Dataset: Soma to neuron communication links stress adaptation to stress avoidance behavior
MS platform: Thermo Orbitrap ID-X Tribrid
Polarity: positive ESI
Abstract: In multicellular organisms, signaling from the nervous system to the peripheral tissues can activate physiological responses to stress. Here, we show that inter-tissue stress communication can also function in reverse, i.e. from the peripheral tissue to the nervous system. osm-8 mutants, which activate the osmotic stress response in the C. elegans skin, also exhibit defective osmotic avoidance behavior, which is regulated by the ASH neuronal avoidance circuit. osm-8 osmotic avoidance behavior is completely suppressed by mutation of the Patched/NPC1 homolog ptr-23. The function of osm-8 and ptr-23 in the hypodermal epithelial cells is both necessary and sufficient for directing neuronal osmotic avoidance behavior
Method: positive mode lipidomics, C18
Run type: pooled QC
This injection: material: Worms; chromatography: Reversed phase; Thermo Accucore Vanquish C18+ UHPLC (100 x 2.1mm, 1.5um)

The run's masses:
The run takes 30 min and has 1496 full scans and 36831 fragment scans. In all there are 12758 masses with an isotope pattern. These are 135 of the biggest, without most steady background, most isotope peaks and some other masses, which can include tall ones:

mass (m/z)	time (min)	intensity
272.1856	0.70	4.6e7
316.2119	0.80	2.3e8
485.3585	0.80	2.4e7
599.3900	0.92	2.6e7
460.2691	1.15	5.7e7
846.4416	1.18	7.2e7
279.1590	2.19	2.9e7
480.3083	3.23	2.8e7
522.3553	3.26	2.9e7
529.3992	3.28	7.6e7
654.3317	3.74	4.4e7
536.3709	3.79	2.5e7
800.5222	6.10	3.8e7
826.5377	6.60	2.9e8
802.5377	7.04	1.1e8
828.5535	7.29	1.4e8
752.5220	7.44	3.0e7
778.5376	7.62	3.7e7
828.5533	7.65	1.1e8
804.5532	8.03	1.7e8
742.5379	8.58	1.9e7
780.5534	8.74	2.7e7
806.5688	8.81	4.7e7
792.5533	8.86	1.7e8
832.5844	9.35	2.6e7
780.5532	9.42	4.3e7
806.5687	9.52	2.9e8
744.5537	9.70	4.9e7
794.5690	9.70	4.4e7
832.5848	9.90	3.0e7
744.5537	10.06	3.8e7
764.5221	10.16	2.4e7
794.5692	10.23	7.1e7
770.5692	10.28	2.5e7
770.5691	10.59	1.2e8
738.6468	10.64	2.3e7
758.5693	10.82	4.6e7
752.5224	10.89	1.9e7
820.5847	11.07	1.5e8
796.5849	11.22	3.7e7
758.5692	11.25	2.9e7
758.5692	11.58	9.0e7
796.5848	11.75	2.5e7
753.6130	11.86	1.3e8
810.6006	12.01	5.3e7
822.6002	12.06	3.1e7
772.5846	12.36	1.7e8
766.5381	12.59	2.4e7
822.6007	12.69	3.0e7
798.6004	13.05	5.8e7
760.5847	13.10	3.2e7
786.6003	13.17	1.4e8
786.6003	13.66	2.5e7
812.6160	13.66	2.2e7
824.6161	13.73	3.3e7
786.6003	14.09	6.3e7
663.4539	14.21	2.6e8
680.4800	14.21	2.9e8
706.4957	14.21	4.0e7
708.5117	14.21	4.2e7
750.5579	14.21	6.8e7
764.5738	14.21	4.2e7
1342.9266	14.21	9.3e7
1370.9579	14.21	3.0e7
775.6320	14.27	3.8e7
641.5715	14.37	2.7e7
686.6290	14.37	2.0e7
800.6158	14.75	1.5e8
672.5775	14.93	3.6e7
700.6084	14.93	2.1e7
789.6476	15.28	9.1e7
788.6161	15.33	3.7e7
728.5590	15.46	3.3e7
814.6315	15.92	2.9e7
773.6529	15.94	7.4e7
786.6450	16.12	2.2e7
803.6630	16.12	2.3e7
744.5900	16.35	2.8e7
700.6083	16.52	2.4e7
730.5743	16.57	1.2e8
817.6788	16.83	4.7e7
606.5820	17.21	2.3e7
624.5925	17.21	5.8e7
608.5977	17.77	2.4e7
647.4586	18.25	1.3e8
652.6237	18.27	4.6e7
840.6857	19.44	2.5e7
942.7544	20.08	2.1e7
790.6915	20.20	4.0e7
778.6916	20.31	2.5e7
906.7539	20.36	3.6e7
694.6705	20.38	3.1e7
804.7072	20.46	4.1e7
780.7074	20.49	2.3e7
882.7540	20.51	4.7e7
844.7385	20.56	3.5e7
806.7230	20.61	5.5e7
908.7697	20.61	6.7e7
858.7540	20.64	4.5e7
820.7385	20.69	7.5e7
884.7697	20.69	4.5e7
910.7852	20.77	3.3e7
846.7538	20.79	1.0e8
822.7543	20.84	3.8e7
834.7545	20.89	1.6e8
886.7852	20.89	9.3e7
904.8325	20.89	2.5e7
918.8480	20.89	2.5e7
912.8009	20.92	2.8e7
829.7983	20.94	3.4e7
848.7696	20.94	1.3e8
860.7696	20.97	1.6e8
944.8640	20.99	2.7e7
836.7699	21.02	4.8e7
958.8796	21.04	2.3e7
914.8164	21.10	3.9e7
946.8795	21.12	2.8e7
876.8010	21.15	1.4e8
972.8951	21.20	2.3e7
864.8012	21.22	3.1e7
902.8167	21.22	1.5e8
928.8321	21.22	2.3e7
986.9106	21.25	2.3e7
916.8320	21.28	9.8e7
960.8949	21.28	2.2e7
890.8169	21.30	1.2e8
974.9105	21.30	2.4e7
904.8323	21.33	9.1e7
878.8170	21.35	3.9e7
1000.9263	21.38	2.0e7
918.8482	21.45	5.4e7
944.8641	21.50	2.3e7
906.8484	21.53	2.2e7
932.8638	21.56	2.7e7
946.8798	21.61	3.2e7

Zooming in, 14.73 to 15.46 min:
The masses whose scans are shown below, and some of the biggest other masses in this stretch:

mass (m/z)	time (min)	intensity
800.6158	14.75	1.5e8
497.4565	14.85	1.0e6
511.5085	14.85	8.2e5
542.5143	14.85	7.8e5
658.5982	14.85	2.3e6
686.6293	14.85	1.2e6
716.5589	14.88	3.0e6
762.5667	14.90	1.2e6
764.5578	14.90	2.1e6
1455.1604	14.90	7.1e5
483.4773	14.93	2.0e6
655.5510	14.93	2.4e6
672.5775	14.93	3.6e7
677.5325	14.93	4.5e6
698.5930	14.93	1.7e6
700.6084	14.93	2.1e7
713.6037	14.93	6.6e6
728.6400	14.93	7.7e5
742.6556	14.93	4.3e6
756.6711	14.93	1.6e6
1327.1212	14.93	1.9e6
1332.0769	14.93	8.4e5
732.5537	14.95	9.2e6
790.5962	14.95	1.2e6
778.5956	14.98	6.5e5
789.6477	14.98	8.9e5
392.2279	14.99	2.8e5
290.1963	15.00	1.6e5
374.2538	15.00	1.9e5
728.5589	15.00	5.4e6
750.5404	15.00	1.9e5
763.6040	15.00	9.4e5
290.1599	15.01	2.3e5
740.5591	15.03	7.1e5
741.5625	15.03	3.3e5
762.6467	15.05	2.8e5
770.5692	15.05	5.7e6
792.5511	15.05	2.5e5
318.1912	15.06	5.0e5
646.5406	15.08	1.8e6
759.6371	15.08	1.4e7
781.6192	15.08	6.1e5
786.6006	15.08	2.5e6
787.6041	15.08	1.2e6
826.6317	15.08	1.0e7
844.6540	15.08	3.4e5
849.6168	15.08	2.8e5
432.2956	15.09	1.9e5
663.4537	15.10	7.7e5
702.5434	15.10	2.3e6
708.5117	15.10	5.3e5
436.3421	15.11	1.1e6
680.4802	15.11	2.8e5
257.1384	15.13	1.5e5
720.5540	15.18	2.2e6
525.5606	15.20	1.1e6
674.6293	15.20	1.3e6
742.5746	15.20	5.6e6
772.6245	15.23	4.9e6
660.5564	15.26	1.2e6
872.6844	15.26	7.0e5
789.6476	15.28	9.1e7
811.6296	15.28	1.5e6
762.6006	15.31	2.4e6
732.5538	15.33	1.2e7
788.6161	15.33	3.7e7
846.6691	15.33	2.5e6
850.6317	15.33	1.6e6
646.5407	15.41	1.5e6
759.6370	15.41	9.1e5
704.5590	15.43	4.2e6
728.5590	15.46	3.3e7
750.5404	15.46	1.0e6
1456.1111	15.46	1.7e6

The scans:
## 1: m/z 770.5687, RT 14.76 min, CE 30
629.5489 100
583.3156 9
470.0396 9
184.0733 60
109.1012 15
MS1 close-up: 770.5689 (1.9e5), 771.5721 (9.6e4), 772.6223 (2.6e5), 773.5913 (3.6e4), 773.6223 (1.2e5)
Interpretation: Ion formula C43H81NO8P+; adduct and structure open. Confidence 1.00.
Peak assignments: 109.1012 C8H13+; 184.0733 C5H15NO4P+; 629.5489 C41H73O4+

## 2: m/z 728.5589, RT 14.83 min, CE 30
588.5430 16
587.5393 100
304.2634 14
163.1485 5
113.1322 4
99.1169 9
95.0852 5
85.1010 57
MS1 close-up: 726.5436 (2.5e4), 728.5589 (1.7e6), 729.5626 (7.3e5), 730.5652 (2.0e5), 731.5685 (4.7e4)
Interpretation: Ion C41H79NO7P+, likely [M+H]+ of C41H78NO7P; structure open. Confidence 0.97.
Peak assignments: 85.1010 C6H13+; 95.0852 C7H11+; 99.1169 C7H15+; 113.1322 C8H17+; 163.1485 C12H19+; 304.2634 C20H34NO+; 587.5393 C39H71O3+

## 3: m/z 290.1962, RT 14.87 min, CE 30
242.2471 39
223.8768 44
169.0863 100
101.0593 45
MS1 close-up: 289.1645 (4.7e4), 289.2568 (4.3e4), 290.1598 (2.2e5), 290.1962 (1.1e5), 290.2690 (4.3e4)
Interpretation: Ion formula probably C14H28NO5+. A better scan would help confirm this. Much of the strong signal is not assigned to this ion. The spectrum may be mixed.

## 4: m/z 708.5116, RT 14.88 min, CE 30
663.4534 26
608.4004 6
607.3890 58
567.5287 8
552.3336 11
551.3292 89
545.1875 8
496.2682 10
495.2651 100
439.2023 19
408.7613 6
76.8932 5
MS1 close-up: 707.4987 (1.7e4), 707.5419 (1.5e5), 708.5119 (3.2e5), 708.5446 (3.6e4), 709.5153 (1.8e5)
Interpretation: Neutral losses: C2H7N to 663.4534. Ranked ion formulas (unconfirmed): C44H71NO4P+ 0.38.

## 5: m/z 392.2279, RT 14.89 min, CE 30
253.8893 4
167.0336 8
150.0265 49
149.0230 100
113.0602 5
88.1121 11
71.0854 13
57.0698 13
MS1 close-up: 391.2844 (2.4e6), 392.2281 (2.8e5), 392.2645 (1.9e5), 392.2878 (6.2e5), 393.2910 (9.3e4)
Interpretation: Ion formula probably C18H34NO8+. The call may need more than this one scan. Confidence 0.73. The spectrum may be mixed.
Peak assignments: 57.0698 C4H9+; 71.0854 C5H11+; 113.0602 C6H9O2+; 149.0230 C8H5O3+; 167.0336 C8H7O4+

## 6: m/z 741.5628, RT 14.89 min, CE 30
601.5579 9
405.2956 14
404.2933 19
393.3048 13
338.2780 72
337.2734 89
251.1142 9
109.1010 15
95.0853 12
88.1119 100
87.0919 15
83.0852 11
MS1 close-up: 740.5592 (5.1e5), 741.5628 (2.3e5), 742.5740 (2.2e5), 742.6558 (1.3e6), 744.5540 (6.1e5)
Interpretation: Ion formula C42H79NO7P+; adduct and structure open. What was isolated is the M+1 isotope of that ion. Confidence 0.97.

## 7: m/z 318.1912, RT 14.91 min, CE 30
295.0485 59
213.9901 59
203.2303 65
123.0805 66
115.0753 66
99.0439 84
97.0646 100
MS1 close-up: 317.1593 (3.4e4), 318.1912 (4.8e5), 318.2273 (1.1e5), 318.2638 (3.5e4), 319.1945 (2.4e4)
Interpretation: Ion formula probably C15H28NO6+. A better scan would help confirm this. Confidence 0.87.
Peak assignments: 97.0646 C6H9O+; 99.0439 C5H7O2+; 115.0753 C6H11O2+; 123.0805 C8H11O+

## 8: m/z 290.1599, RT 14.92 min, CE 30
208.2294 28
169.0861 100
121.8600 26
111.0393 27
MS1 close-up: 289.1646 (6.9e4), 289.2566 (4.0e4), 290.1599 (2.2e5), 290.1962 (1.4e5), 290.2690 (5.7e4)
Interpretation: Ion C13H24NO6+, likely [M+NH4]+ of C13H20O6; structure open. A better scan would help confirm this. Confidence 0.79.
Peak assignments: 169.0861 C9H13O3+

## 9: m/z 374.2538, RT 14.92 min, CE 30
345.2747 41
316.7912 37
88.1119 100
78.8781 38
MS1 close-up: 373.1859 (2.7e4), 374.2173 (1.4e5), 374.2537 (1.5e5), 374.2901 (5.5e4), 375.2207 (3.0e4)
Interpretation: Ion formula probably C19H36NO6+. A better scan would help confirm this. Much of the strong signal is not assigned to this ion. The spectrum may be mixed.

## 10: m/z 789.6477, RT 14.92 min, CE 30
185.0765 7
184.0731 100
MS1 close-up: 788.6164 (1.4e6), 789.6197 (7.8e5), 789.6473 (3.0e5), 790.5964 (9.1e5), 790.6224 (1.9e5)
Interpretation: Ion formula probably C44H90N2O7P+. Confidence 0.78. The spectrum may be mixed.
Peak assignments: 184.0731 C5H15NO4P+

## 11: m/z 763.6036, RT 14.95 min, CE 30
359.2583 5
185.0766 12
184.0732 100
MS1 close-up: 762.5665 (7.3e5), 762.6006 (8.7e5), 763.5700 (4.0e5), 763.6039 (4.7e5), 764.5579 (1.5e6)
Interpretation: Probably PC 34:0, C42H84NO8P, as [M+H]+. What was isolated is the M+1 isotope of that ion. Confidence 0.89.

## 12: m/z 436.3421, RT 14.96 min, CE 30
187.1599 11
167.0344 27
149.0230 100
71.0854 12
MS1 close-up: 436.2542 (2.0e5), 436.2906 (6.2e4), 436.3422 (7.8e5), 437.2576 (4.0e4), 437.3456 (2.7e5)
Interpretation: Ion C26H46NO4+, likely [M+NH4]+ of C26H42O4; structure open. Confidence 0.93. Likely class: Benzene and substituted derivatives.
Peak assignments: 71.0854 C5H11+; 149.0230 C8H5O3+; 167.0344 C8H7O4+
Possible structures for C26H42O4 [M+NH4]+ (probability): Dinonyl phthalate, CCCCCCCCCOC(=O)c1ccccc1C(=O)OCCCCCCCCC 11%; Octyl decyl phthalate, CCCCCCCCCCOC(=O)c1ccccc1C(=O)OCCCCCCCC 5%; 1-O-heptyl 2-O-undecyl benzene-1,2-dicarboxylate, CCCCCCCCCCCOC(=O)c1ccccc1C(=O)OCCCCCCC 4%; bis(2-ethylheptyl) benzene-1,2-dicarboxylate, CCCCCC(CC)COC(=O)c1ccccc1C(=O)OCC(CC)CCCCC 3%; not listed 77%

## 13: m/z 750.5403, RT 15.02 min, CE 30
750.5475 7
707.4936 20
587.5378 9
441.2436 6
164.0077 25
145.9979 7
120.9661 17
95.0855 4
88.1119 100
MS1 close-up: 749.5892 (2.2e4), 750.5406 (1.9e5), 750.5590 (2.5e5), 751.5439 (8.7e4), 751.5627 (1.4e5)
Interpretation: Elutes with scan 2, and together they fit one molecule, C41H78NO7P, as [M+H]+ there and [M+Na]+ here. Probably PE O-36:3, C41H78NO7P, as [M+Na]+. Confidence 0.81. The spectrum may be mixed.
Peak assignments: 88.1119 C5H14N+; 95.0855 C7H11+; 145.9979 C2H6NNaO3P+; 164.0077 C2H8NNaO4P+; 750.5475 C41H78NNaO7P+ (precursor)

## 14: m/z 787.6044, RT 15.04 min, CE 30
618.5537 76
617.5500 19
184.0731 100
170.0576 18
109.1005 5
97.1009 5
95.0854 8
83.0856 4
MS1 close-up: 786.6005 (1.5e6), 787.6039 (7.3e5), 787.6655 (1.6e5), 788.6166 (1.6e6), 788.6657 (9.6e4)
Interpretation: Ion formula C44H85NO8P+; adduct and structure open. What was isolated is the M+1 isotope of that ion. Confidence 0.98.

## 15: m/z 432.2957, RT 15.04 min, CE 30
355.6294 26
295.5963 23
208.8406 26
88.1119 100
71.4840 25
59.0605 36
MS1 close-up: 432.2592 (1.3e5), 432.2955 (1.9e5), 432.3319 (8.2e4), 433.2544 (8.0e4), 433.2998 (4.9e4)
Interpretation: Ion formula probably C22H42NO7+. A better scan would help confirm this. Much of the strong signal is not assigned to this ion. The spectrum may be mixed.

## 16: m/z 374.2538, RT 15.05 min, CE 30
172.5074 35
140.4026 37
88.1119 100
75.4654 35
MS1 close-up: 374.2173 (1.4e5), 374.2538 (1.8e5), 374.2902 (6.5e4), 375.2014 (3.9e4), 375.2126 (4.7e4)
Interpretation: Ion formula probably C19H36NO6+. A better scan would help confirm this. Much of the strong signal is not assigned to this ion. The spectrum may be mixed.

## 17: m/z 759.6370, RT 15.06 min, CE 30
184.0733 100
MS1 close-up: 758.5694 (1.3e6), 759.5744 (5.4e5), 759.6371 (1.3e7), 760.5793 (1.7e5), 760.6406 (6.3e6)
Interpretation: Lipid SM 38:1;O2 (C43H87N2O6P, [M+H]+); chains and positions are not fixed. Confidence 1.00.
Peak assignments: 184.0733 C5H15NO4P+

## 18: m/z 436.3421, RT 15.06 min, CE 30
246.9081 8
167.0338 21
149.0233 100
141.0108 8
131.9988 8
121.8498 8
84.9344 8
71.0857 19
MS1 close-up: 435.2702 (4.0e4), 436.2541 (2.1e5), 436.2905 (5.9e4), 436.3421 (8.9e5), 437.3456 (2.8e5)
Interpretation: Ion C26H46NO4+, likely [M+NH4]+ of C26H42O4; structure open. Confidence 0.91.
Peak assignments: 71.0857 C5H11+; 149.0233 C8H5O3+; 167.0338 C8H7O4+
Possible structures for C26H42O4 [M+NH4]+ (probability): Dinonyl phthalate, CCCCCCCCCOC(=O)c1ccccc1C(=O)OCCCCCCCCC 11%; Octyl decyl phthalate, CCCCCCCCCCOC(=O)c1ccccc1C(=O)OCCCCCCCC 5%; 1-O-heptyl 2-O-undecyl benzene-1,2-dicarboxylate, CCCCCCCCCCCOC(=O)c1ccccc1C(=O)OCCCCCCC 4%; bis(2-ethylheptyl) benzene-1,2-dicarboxylate, CCCCCC(CC)COC(=O)c1ccccc1C(=O)OCC(CC)CCCCC 3%; not listed 77%

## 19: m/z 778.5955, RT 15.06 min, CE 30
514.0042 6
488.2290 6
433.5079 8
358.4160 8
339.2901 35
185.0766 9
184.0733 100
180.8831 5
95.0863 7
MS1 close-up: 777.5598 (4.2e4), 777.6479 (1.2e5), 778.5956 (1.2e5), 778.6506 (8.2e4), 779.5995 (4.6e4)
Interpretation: Ion C42H85NO9P+, likely [M+H]+ of C42H84NO9P; structure open. A better scan would help confirm this. Confidence 0.87.
Peak assignments: 95.0863 C7H11+; 184.0733 C5H15NO4P+

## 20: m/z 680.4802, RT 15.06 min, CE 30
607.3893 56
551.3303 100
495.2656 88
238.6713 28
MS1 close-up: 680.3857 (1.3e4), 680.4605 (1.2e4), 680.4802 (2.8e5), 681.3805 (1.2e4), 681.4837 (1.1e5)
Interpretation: Ion formula probably C42H67NO4P+. A better scan would help confirm this. Confidence 0.69.
Peak assignments: 495.2656 C30H40O4P+; 607.3893 C38H56O4P+ (C4H11N lost)

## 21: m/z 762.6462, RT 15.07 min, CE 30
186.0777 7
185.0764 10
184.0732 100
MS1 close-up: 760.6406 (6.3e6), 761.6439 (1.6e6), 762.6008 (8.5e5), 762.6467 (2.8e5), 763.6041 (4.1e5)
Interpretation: Tentatively the lipid SM 37:1;O2 (C42H85N2O6P, [M+NH4]+). A better scan would help confirm this. Confidence 0.67. The spectrum may be mixed.
Peak assignments: 184.0732 C5H15NO4P+

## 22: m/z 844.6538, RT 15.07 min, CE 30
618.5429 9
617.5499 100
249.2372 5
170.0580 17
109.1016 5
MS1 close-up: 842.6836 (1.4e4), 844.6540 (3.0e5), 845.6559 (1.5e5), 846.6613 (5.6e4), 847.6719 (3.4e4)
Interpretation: Ion formula probably C46H91N3O8P+. This ion alone may not settle the call. Confidence 0.77.
Peak assignments: 109.1016 C8H13+; 170.0580 C4H13NO4P+; 617.5499 C40H73O4+; 618.5429 C39H72NO4+

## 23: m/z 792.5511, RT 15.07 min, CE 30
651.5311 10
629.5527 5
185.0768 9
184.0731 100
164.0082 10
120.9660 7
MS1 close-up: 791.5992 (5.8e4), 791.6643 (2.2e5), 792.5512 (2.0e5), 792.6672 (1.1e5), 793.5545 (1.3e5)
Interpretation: Ion formula probably C43H80NNaO8P+. A better scan would help confirm this. Confidence 0.80.
Peak assignments: 164.0082 C2H8NNaO4P+; 651.5311 C41H72NaO4+

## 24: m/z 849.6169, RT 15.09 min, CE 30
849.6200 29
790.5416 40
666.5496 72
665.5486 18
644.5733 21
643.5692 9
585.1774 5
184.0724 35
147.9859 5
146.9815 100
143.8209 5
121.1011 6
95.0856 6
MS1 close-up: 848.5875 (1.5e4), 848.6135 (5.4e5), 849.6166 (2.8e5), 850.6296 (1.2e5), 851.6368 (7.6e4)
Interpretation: Neutral losses: C3H9N to 790.5416. By mass alone: 121.1011 C9H13+, 95.0856 C7H11+.

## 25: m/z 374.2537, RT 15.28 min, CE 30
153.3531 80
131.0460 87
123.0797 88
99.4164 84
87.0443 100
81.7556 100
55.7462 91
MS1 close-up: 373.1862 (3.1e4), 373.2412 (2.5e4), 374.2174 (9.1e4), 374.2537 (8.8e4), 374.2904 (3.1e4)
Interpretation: Ion formula probably C19H36NO6+. A better scan would help confirm this. Much of the strong signal is not assigned to this ion. The spectrum may be mixed.

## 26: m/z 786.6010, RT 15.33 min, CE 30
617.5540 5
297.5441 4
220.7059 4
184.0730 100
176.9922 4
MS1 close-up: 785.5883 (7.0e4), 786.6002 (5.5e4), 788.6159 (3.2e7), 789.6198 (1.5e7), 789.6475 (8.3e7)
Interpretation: Ion formula C44H85NO8P+; adduct and structure open. Confidence 1.00. Likely class: Glycerophospholipids.
Peak assignments: 184.0730 C5H15NO4P+

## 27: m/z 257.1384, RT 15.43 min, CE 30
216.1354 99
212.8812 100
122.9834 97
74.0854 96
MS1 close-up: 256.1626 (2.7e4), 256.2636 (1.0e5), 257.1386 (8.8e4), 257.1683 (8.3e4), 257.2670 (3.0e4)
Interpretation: Ion formula probably C13H21O5+. This ion alone may not settle the call. The spectrum may be mixed.

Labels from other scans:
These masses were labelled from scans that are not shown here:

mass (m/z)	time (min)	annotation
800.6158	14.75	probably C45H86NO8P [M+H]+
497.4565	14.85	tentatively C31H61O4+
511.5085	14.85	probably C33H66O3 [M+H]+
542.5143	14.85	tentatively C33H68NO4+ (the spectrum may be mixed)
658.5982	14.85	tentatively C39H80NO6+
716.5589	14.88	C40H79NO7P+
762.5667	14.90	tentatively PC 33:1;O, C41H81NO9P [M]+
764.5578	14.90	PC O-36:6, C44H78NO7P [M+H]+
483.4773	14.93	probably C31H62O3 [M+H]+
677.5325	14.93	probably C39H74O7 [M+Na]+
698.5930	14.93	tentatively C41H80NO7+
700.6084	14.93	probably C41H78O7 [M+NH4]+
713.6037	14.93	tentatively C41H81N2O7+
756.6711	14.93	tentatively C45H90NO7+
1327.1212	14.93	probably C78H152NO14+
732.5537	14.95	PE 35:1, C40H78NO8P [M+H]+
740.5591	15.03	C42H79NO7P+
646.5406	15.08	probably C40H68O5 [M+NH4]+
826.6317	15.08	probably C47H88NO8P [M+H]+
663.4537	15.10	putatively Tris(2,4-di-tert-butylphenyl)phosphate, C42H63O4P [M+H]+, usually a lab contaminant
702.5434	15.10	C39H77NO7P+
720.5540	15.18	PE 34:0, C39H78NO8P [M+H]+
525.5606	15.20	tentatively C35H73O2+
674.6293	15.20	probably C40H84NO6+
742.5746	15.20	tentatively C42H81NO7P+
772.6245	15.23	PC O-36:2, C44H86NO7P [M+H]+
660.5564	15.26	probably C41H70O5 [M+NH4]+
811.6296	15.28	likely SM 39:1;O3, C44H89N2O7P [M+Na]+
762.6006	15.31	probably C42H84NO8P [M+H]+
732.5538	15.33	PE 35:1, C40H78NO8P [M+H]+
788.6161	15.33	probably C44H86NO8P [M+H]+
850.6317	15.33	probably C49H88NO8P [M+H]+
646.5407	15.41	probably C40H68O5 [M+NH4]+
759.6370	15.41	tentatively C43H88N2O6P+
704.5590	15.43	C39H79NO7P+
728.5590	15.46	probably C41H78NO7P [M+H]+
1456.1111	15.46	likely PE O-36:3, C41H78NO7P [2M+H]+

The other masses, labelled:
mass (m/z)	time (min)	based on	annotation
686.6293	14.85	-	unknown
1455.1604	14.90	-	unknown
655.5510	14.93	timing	probably [M+H]+ of the molecule that gives 677.5325 (C39H74O7)
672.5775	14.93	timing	probably [M+NH4]+ of the molecule that gives 677.5325 (C39H74O7)
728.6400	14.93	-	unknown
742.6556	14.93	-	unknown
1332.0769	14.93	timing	probably [2M+Na]+ of the molecule that gives 677.5325 (C39H74O7)
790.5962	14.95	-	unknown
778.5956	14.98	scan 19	probably C42H84NO9P [M+H]+
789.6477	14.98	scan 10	tentatively C44H90N2O7P+ (the spectrum may be mixed)
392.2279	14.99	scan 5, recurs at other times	tentatively C18H34NO8+ (the spectrum may be mixed) (perhaps background, or a peak's tail)
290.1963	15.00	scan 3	tentatively C14H28NO5+ (the spectrum may be mixed)
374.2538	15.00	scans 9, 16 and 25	tentatively C19H36NO6+ (the spectrum may be mixed)
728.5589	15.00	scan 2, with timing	probably [M+H]+ of the molecule that gives 750.5404 (likely PE O-36:3)
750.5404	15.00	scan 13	likely PE O-36:3, C41H78NO7P [M+Na]+ (the spectrum may be mixed)
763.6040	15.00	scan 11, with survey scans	probably an isotope peak of 762.6006
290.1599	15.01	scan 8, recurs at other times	probably C13H20O6 [M+NH4]+ (perhaps background, or a peak's tail)
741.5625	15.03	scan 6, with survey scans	probably an isotope peak of 740.5591
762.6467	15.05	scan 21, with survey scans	probably an isotope peak of 759.6371, and not the ion that its scan alone suggests
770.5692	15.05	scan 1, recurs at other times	C43H81NO8P+ (perhaps background, or a peak's tail)
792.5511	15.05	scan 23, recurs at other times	tentatively C43H80NNaO8P+ (perhaps background, or a peak's tail)
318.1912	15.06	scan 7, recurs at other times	tentatively C15H28NO6+ (perhaps background, or a peak's tail)
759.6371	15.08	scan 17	SM 38:1;O2, C43H87N2O6P [M+H]+
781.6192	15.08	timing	probably [M+Na]+ of the molecule that gives 759.6371 (SM 38:1;O2)
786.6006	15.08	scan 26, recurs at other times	C44H85NO8P+ (perhaps background, or a peak's tail)
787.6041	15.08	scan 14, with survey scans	probably an isotope peak of 786.6006
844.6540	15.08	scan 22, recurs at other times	tentatively C46H91N3O8P+ (perhaps background, or a peak's tail)
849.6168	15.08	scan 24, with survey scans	probably an isotope peak of 848.6136
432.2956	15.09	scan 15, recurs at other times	tentatively C22H42NO7+ (the spectrum may be mixed) (perhaps background, or a peak's tail)
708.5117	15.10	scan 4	unknown
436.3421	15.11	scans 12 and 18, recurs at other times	probably C26H42O4 [M+NH4]+ (perhaps background, or a peak's tail)
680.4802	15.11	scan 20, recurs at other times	tentatively C42H67NO4P+ (perhaps background, or a peak's tail)
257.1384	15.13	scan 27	tentatively C13H21O5+ (the spectrum may be mixed)
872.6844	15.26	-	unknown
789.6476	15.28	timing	probably [M+H]+ of the molecule that gives 811.6296 (likely SM 39:1;O3)
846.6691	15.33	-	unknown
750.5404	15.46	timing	probably [M+Na]+ of the molecule that gives 728.5590 (C41H78NO7P)

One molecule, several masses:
- At 14.93 min, 4 masses probably come from one molecule, C39H74O7: 677.5325 [M+Na]+, 655.5510 [M+H]+, 672.5775 [M+NH4]+ and 1332.0769 [2M+Na]+.
- At 15.00 min, 2 masses probably come from one molecule, likely PE O-36:3 (C41H78NO7P): 750.5404 [M+Na]+ and 728.5589 [M+H]+.
- At 15.08 min, 2 masses probably come from one molecule, SM 38:1;O2 (C43H87N2O6P): 759.6371 [M+H]+ and 781.6192 [M+Na]+.
- At 15.28 min, 2 masses probably come from one molecule, likely SM 39:1;O3 (C44H89N2O7P): 811.6296 [M+Na]+ and 789.6476 [M+H]+.
- At 15.46 min, 2 masses probably come from one molecule, C41H78NO7P: 728.5590 [M+H]+ and 750.5404 [M+Na]+.